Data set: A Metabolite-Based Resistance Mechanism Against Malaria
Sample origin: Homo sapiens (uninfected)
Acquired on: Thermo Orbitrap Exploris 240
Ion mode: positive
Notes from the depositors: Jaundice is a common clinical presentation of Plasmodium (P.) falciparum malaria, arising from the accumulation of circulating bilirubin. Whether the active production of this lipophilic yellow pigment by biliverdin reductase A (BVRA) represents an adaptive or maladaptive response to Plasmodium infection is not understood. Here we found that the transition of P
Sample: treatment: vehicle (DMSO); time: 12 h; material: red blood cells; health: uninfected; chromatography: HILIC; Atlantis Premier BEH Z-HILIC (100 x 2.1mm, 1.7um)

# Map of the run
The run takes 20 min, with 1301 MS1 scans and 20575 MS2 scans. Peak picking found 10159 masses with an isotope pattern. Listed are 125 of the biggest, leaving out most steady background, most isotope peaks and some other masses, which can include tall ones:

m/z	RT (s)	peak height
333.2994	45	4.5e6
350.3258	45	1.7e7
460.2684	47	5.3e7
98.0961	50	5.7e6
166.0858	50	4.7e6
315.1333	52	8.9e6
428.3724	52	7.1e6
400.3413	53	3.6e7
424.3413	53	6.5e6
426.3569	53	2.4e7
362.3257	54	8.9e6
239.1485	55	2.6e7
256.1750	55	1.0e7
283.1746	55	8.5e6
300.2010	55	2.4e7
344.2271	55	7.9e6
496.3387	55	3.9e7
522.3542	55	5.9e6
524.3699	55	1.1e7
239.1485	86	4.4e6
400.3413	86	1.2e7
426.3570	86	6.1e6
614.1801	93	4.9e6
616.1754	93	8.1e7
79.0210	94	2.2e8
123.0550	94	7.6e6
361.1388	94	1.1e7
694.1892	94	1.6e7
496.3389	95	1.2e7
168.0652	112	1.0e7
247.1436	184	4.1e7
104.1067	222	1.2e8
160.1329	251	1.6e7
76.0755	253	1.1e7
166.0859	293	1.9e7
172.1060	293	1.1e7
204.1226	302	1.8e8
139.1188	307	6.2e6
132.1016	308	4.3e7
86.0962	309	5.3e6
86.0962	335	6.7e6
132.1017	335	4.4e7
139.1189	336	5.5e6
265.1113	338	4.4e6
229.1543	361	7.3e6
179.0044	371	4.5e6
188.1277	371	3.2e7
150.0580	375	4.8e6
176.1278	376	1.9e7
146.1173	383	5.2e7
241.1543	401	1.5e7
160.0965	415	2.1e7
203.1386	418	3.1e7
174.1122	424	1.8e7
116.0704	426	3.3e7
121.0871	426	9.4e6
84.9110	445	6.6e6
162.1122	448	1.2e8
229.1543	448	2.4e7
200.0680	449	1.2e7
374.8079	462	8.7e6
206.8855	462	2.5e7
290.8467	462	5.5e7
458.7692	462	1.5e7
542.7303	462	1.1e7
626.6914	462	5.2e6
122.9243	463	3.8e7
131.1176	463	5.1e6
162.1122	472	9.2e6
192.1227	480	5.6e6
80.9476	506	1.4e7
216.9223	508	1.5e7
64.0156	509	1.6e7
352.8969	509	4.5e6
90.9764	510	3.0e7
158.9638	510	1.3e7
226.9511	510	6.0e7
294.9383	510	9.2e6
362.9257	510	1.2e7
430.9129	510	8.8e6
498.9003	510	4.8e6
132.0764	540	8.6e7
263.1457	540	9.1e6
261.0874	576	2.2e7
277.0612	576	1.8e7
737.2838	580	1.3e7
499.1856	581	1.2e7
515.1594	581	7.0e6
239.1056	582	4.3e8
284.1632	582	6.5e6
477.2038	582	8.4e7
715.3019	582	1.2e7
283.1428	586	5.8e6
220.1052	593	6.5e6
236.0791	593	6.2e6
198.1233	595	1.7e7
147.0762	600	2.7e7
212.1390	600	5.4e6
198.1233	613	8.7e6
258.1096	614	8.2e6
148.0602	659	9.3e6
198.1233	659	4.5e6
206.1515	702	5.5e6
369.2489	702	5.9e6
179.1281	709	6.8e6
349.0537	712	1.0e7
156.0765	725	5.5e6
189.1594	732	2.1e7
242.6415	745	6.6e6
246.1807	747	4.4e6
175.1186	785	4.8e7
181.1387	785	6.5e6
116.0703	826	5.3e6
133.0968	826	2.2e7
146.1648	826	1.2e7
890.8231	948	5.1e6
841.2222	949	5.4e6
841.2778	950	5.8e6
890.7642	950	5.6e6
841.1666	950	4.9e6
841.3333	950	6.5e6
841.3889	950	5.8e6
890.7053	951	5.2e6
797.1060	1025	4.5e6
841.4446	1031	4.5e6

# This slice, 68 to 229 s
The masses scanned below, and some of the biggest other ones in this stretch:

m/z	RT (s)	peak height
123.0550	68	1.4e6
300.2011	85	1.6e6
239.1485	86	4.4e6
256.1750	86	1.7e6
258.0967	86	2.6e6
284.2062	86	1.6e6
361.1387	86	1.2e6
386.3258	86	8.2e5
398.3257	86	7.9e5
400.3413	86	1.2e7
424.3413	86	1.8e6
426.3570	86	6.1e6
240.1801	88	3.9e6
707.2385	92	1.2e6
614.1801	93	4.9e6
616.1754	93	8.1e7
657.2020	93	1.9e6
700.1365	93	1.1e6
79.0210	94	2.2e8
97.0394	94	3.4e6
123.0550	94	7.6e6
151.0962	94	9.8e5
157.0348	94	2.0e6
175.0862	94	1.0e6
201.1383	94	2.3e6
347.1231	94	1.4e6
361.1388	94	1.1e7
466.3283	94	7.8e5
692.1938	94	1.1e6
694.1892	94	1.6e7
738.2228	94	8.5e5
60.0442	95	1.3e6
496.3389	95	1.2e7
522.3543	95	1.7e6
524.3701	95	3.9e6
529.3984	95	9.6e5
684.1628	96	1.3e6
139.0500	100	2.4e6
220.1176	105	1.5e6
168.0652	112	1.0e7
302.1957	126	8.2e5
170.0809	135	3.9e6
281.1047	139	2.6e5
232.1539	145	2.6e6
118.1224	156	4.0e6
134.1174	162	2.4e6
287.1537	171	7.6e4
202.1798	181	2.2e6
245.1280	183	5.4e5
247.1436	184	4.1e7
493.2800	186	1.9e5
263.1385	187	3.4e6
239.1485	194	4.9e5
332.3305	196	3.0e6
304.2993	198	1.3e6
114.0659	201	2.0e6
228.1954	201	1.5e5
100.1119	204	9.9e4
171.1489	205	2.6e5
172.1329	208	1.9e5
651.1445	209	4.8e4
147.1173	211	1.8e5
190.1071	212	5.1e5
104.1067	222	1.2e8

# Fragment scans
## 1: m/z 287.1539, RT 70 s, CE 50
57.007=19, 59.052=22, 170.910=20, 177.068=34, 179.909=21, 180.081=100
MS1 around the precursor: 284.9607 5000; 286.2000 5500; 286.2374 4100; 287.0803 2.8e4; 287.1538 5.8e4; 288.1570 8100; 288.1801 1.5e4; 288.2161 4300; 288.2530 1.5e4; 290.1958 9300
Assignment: Ion formula probably C20H19N2+. This scan alone may not settle the call.

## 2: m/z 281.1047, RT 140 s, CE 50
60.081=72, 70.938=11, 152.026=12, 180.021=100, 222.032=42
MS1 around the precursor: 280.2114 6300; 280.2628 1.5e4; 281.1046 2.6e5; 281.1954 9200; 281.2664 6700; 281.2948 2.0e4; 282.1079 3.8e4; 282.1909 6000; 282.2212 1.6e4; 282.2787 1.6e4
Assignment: Composition C14H18ClN2O2+; not identified further. (p = 1.00).
Annotated peaks: 222.032: C11H9ClNO2+ (loss of C3H9N); 180.021: C9H7ClNO+; 152.026: C8H7ClN+; 60.081: C3H10N+

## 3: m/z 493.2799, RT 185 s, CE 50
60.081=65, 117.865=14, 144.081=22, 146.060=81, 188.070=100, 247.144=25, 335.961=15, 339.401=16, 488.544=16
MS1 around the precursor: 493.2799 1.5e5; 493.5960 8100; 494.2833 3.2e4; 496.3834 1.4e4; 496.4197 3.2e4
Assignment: Composition C28H37N4O4+; not identified further. (p = 0.97).
Annotated peaks: 247.144: C14H19N2O2+; 188.070: C11H10NO2+; 146.060: C9H8NO+; 144.081: C10H10N+; 60.081: C3H10N+

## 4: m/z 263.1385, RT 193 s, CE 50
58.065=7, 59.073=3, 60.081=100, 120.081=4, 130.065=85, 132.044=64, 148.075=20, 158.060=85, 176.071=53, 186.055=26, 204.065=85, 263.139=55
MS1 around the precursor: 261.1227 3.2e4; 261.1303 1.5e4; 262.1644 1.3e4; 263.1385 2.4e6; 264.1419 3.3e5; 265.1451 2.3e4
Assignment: Composition C14H19N2O3+; not identified further. (p = 1.00).
Annotated peaks: 263.139: C14H19N2O3+ precursor; 204.065: C11H10NO3+ (loss of C3H9N); 186.055: C11H8NO2+; 176.071: C10H10NO2+ (loss of C4H9NO); 158.060: C10H8NO+; 148.075: C9H10NO+; 132.044: C8H6NO+; 130.065: C9H8N+; 120.081: C8H10N+; 60.081: C3H10N+; 58.065: C3H8N+

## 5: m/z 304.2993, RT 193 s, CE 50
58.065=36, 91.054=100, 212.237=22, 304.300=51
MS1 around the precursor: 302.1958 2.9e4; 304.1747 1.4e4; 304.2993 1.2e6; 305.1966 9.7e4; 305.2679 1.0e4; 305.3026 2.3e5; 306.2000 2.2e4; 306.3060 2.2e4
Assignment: Composition C21H38N+; not identified further. (p = 1.00). Class: Benzene and substituted derivatives.
Annotated peaks: 304.300: C21H38N+ precursor; 212.237: C14H30N+ (loss of C7H8); 91.054: C7H7+; 58.065: C3H8N+

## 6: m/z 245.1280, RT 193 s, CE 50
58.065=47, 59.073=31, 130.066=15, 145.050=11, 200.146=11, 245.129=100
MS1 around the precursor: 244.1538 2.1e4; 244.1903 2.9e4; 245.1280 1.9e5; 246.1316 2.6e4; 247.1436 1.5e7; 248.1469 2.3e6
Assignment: Composition C14H17N2O2+; not identified further. (p = 0.98).
Annotated peaks: 245.129: C14H17N2O2+ precursor; 130.066: C9H8N+; 58.065: C3H8N+

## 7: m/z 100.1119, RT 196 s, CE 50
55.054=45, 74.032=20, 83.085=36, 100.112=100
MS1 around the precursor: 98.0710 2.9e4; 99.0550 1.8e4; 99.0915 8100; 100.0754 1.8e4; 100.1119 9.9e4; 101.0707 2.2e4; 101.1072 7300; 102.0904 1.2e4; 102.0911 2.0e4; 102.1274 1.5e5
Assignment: Composition C6H14N+; not identified further. (p = 1.00).
Annotated peaks: 100.112: C6H14N+ precursor; 83.085: C6H11+ (loss of NH3); 55.054: C4H7+ (loss of C2H7N)

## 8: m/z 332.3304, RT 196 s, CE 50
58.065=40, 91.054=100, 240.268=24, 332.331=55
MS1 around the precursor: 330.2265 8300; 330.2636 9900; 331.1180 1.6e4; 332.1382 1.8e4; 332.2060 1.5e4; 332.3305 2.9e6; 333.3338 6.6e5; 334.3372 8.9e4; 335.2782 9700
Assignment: Benzyl-dimethyl-tetradecylammonium, CCCCCCCCCCCCCC[N+](C)(C)Cc1ccccc1 or a close isomer (C23H42N, [M]+). (p = 0.97). Class: Benzene and substituted derivatives.
Annotated peaks: 332.331: C23H42N+ precursor; 240.268: C16H34N+ (loss of C7H8); 91.054: C7H7+; 58.065: C3H8N+

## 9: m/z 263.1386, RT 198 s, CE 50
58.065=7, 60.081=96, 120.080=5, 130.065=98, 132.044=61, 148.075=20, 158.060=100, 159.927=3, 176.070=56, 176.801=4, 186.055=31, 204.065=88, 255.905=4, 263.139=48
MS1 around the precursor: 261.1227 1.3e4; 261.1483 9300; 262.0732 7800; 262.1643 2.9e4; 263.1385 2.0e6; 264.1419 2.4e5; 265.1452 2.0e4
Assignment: Composition C14H19N2O3+; not identified further. (p = 1.00).
Annotated peaks: 263.139: C14H19N2O3+ precursor; 204.065: C11H10NO3+ (loss of C3H9N); 186.055: C11H8NO2+; 176.070: C10H10NO2+ (loss of C4H9NO); 158.060: C10H8NO+; 148.075: C9H10NO+; 132.044: C8H6NO+; 130.065: C9H8N+; 120.080: C8H10N+; 60.081: C3H10N+; 58.065: C3H8N+

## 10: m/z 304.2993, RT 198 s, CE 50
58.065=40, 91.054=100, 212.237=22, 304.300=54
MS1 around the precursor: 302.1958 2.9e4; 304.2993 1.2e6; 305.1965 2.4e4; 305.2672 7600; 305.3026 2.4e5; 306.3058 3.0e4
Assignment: Composition C21H38N+; not identified further. (p = 1.00). Class: Benzene and substituted derivatives.
Annotated peaks: 304.300: C21H38N+ precursor; 212.237: C14H30N+ (loss of C7H8); 91.054: C7H7+; 58.065: C3H8N+

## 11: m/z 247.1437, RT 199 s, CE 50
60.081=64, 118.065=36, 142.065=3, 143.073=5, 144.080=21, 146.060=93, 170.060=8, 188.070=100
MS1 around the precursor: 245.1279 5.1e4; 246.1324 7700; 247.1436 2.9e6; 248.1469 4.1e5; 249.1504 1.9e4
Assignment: Hypaphorine, C14H18N2O2, [M+H]+, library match (level 2). SMILES C(=O)([O-])C(Cc1c[nH]c2ccccc12)[N+](C)(C)C. Class: Carboxylic acids and derivatives.
Annotated peaks: 188.070: C11H10NO2+ (loss of C3H9N); 170.060: C11H8NO+; 146.060: C9H8NO+; 144.080: C10H10N+; 142.065: C10H8N+; 118.065: C8H8N+ (piece *c1c[nH]c2ccccc12); 60.081: C3H10N+ protonated trimethylamine

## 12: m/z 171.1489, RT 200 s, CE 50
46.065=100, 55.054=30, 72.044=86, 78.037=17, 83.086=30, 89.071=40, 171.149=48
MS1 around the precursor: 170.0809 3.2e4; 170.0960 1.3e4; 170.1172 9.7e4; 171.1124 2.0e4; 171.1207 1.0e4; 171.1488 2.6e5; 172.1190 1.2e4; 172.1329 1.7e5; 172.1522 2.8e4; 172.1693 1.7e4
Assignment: C9H18N2O, seen as [M+H]+; assigned to 3-Cyclohexyl-1,1-dimethylurea, CN(C)C(=O)NC1CCCCC1. (p = 0.92).
Annotated peaks: 171.149: C9H19N2O+ precursor; 89.071: C3H9N2O+ (loss of C6H10); 83.086: C6H11+ (piece *C1CCCCC1); 72.044: C3H6NO+ (loss of C6H13N); 55.054: C4H7+; 46.065: C2H8N+
Chance of each structure for C9H18N2O [M+H]+: 3-Cyclohexyl-1,1-dimethylurea, CN(C)C(=O)NC1CCCCC1: 0.92; other: 0.08

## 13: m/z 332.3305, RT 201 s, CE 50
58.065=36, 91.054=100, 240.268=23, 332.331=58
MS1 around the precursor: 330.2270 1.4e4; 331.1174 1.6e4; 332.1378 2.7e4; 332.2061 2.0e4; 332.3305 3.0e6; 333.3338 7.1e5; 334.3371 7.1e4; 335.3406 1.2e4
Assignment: Benzyl-dimethyl-tetradecylammonium, CCCCCCCCCCCCCC[N+](C)(C)Cc1ccccc1 or a close isomer (C23H42N, [M]+). (p = 0.97). Class: Benzene and substituted derivatives.
Annotated peaks: 332.331: C23H42N+ precursor; 240.268: C16H34N+ (loss of C7H8); 91.054: C7H7+; 58.065: C3H8N+

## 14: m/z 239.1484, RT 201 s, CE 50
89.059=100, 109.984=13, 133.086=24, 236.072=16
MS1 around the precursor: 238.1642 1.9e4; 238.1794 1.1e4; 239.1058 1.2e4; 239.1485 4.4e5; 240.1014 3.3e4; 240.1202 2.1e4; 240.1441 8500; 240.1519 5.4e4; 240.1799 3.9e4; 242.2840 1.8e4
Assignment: Composition C10H23O6+; not identified further. Possibly formed in the source. (p = 0.93).
Annotated peaks: 133.086: C6H13O3+; 89.059: C4H9O2+

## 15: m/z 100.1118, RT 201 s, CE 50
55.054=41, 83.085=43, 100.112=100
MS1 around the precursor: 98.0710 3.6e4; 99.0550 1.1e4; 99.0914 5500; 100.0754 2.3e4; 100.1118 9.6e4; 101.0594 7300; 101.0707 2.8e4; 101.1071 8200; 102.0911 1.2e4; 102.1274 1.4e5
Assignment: Composition C6H14N+; not identified further. (p = 1.00).
Annotated peaks: 100.112: C6H14N+ precursor; 83.085: C6H11+ (loss of NH3); 55.054: C4H7+ (loss of C2H7N)

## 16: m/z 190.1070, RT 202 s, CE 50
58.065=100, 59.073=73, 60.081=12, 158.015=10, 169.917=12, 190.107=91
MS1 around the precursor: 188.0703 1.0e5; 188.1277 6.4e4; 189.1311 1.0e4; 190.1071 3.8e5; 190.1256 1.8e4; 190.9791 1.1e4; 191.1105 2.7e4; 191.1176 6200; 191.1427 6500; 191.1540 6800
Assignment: Composition C8H16NO4+; not identified further. (p = 1.00). Class: Carboxylic acids and derivatives.
Annotated peaks: 190.107: C8H16NO4+ precursor; 60.081: C3H10N+; 58.065: C3H8N+

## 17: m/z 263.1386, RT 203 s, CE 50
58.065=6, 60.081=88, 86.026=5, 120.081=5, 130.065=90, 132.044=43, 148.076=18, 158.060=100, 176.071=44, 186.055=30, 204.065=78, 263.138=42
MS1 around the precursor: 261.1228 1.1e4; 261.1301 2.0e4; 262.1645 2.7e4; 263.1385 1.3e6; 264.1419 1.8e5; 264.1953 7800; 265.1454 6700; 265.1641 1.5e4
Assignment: Composition C14H19N2O3+; not identified further. (p = 1.00).
Annotated peaks: 263.138: C14H19N2O3+ precursor; 204.065: C11H10NO3+ (loss of C3H9N); 186.055: C11H8NO2+; 176.071: C10H10NO2+ (loss of C4H9NO); 158.060: C10H8NO+; 148.076: C9H10NO+; 132.044: C8H6NO+; 130.065: C9H8N+; 120.081: C8H10N+; 60.081: C3H10N+; 58.065: C3H8N+

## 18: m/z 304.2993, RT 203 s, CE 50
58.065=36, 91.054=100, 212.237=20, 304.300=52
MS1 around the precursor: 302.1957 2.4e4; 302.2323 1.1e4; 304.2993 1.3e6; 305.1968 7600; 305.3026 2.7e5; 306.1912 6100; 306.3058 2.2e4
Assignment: Composition C21H38N+; not identified further. (p = 1.00). Class: Benzene and substituted derivatives.
Annotated peaks: 304.300: C21H38N+ precursor; 212.237: C14H30N+ (loss of C7H8); 91.054: C7H7+; 58.065: C3H8N+

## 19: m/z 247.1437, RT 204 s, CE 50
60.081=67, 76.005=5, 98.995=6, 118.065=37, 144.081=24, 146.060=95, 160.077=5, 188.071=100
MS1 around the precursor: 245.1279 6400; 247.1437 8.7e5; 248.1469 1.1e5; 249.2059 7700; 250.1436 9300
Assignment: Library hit: Hypaphorine; C14H18N2O2; [M+H]+; C[N+](C)(C)C(Cc1c[nH]c2ccccc12)C(=O)[O-]. Class: Organic acids and derivatives > Carboxylic acids and derivatives.
Annotated peaks: 188.071: C11H10NO2+ (loss of C3H9N); 146.060: C9H8NO+; 144.081: C10H10N+; 118.065: C8H8N+ (piece *c1c[nH]c2ccccc12); 60.081: C3H10N+ protonated trimethylamine

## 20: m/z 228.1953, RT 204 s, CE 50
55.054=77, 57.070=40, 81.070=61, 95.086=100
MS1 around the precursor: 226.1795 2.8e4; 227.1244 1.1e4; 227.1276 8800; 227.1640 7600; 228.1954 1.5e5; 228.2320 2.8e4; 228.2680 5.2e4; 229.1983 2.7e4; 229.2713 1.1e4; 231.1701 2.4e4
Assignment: Composition C13H26NO2+; not identified further. (p = 1.00).
Annotated peaks: 95.086: C7H11+; 81.070: C6H9+; 57.070: C4H9+; 55.054: C4H7+
Chance of each structure for C13H22O2 [M+NH4]+: Neryl propionate, CCC(=O)OCC=C(C)CCC=C(C)C: 0.35; other: 0.65

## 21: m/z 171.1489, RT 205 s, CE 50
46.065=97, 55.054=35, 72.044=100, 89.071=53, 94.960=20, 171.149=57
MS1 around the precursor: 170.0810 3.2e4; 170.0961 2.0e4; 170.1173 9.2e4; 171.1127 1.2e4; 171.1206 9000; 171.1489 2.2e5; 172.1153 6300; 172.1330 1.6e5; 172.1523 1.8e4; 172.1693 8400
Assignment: Ion C9H19N2O+, likely [M+H]+ of C9H18N2O; structure open. (p = 0.99). Class: Organic carbonic acids and derivatives.
Annotated peaks: 171.149: C9H19N2O+ precursor; 89.071: C3H9N2O+ (loss of C6H10); 72.044: C3H6NO+ (loss of C6H13N); 55.054: C4H7+; 46.065: C2H8N+
Chance of each structure for C9H18N2O [M+H]+: 3-Cyclohexyl-1,1-dimethylurea, CN(C)C(=O)NC1CCCCC1: 0.19; other: 0.81

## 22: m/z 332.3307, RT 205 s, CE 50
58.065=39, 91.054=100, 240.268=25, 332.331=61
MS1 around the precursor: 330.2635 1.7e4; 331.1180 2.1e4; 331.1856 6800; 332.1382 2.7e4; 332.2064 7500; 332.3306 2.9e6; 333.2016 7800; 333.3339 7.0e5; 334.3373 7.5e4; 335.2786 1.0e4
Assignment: Benzyl-dimethyl-tetradecylammonium, CCCCCCCCCCCCCC[N+](C)(C)Cc1ccccc1 or a close isomer (C23H42N, [M]+). (p = 0.97). Class: Benzene and substituted derivatives.
Annotated peaks: 332.331: C23H42N+ precursor; 240.268: C16H34N+ (loss of C7H8); 91.054: C7H7+; 58.065: C3H8N+

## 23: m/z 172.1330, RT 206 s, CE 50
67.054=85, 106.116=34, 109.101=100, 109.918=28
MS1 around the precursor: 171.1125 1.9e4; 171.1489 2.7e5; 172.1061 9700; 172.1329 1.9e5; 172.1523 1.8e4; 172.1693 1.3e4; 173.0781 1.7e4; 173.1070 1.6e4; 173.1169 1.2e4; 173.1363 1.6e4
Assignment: Composition C9H18NO2+; not identified further. (p = 0.99).
Annotated peaks: 109.101: C8H13+ (loss of CH5NO2); 67.054: C5H7+

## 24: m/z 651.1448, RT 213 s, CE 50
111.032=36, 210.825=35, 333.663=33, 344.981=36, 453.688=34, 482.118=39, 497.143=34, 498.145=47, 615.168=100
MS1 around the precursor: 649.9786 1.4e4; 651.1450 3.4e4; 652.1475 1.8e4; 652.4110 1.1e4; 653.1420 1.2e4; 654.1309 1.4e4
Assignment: Ion formula probably C27H24ClN10O8+. (p = 0.66).
Annotated peaks: 615.168: C27H23N10O8+ (loss of HCl); 111.032: C2H8ClN2O+

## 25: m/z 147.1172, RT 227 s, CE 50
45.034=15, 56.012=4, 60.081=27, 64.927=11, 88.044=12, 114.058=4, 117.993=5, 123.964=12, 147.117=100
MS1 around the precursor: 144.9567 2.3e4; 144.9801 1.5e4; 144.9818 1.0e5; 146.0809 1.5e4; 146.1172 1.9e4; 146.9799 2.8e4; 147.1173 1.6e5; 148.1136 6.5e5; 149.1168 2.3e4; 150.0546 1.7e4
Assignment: Precursor loses C3H9N to 88.044.

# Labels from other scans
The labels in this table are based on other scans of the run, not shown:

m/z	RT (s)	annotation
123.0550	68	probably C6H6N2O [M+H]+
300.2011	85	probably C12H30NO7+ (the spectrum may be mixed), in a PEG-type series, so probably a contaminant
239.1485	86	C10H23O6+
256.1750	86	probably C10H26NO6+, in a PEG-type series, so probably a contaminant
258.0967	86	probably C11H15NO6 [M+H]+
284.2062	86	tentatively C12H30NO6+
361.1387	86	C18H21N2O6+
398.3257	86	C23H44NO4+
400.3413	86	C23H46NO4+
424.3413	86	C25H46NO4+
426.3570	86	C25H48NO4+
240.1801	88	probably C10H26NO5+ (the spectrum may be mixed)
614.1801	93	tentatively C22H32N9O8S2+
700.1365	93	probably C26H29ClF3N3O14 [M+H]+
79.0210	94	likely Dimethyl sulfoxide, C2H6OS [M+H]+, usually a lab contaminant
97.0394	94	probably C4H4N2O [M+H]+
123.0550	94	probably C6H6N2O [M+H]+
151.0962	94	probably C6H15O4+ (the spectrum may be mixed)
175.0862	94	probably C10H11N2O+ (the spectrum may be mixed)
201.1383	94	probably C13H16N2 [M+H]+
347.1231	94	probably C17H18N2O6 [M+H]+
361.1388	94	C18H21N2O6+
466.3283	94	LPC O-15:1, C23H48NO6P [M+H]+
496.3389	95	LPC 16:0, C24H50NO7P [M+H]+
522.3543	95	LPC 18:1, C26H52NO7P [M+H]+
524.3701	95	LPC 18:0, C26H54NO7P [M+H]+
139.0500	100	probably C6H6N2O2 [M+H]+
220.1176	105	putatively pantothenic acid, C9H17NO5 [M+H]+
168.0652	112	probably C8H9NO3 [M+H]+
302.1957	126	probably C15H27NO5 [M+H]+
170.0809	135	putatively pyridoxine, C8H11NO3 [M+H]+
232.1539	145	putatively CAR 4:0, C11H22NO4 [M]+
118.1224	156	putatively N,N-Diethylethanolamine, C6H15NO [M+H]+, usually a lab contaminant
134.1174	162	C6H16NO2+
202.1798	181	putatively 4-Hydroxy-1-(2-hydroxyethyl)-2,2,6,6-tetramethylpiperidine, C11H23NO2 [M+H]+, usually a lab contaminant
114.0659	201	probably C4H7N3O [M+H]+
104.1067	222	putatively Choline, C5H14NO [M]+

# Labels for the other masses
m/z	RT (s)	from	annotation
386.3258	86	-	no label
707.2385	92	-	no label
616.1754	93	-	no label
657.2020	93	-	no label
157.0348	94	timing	probably [2M+H]+ of the molecule that gives 79.0210 (likely Dimethyl sulfoxide), usually a lab contaminant
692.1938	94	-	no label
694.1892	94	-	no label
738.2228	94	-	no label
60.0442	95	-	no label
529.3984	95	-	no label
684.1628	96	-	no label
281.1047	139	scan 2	C14H18ClN2O2+
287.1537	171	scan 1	tentatively C20H19N2+
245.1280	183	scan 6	C14H17N2O2+
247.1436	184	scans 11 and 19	putatively Hypaphorine, C14H18N2O2 [M+H]+
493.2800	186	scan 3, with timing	probably [2M+H]+ of the molecule that gives 247.1436 (putatively Hypaphorine)
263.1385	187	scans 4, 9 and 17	C14H19N2O3+
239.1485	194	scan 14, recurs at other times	C10H23O6+ (perhaps background, or a peak's tail)
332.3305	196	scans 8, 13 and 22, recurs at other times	Benzyl-dimethyl-tetradecylammonium or an isomer, C23H42N [M]+, usually a lab contaminant (perhaps background, or a peak's tail)
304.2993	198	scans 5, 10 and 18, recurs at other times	C21H38N+ (perhaps background, or a peak's tail)
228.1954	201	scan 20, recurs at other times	C13H26NO2+ (perhaps background, or a peak's tail)
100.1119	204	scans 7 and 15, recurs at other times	C6H14N+ (perhaps background, or a peak's tail)
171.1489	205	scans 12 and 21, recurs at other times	3-Cyclohexyl-1,1-dimethylurea, C9H18N2O [M+H]+ (perhaps background, or a peak's tail)
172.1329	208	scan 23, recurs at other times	C9H18NO2+ (perhaps background, or a peak's tail)
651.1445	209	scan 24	tentatively C27H24ClN10O8+
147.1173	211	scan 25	no label
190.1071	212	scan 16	C8H16NO4+

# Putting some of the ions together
- At 94 s, 2 masses probably come from one molecule, likely Dimethyl sulfoxide (C2H6OS), usually a lab contaminant: 79.0210 [M+H]+ and 157.0348 [2M+H]+.
- At 184 s, 2 masses probably come from one molecule, putatively Hypaphorine (C14H18N2O2): 247.1436 [M+H]+ and 493.2800 [2M+H]+.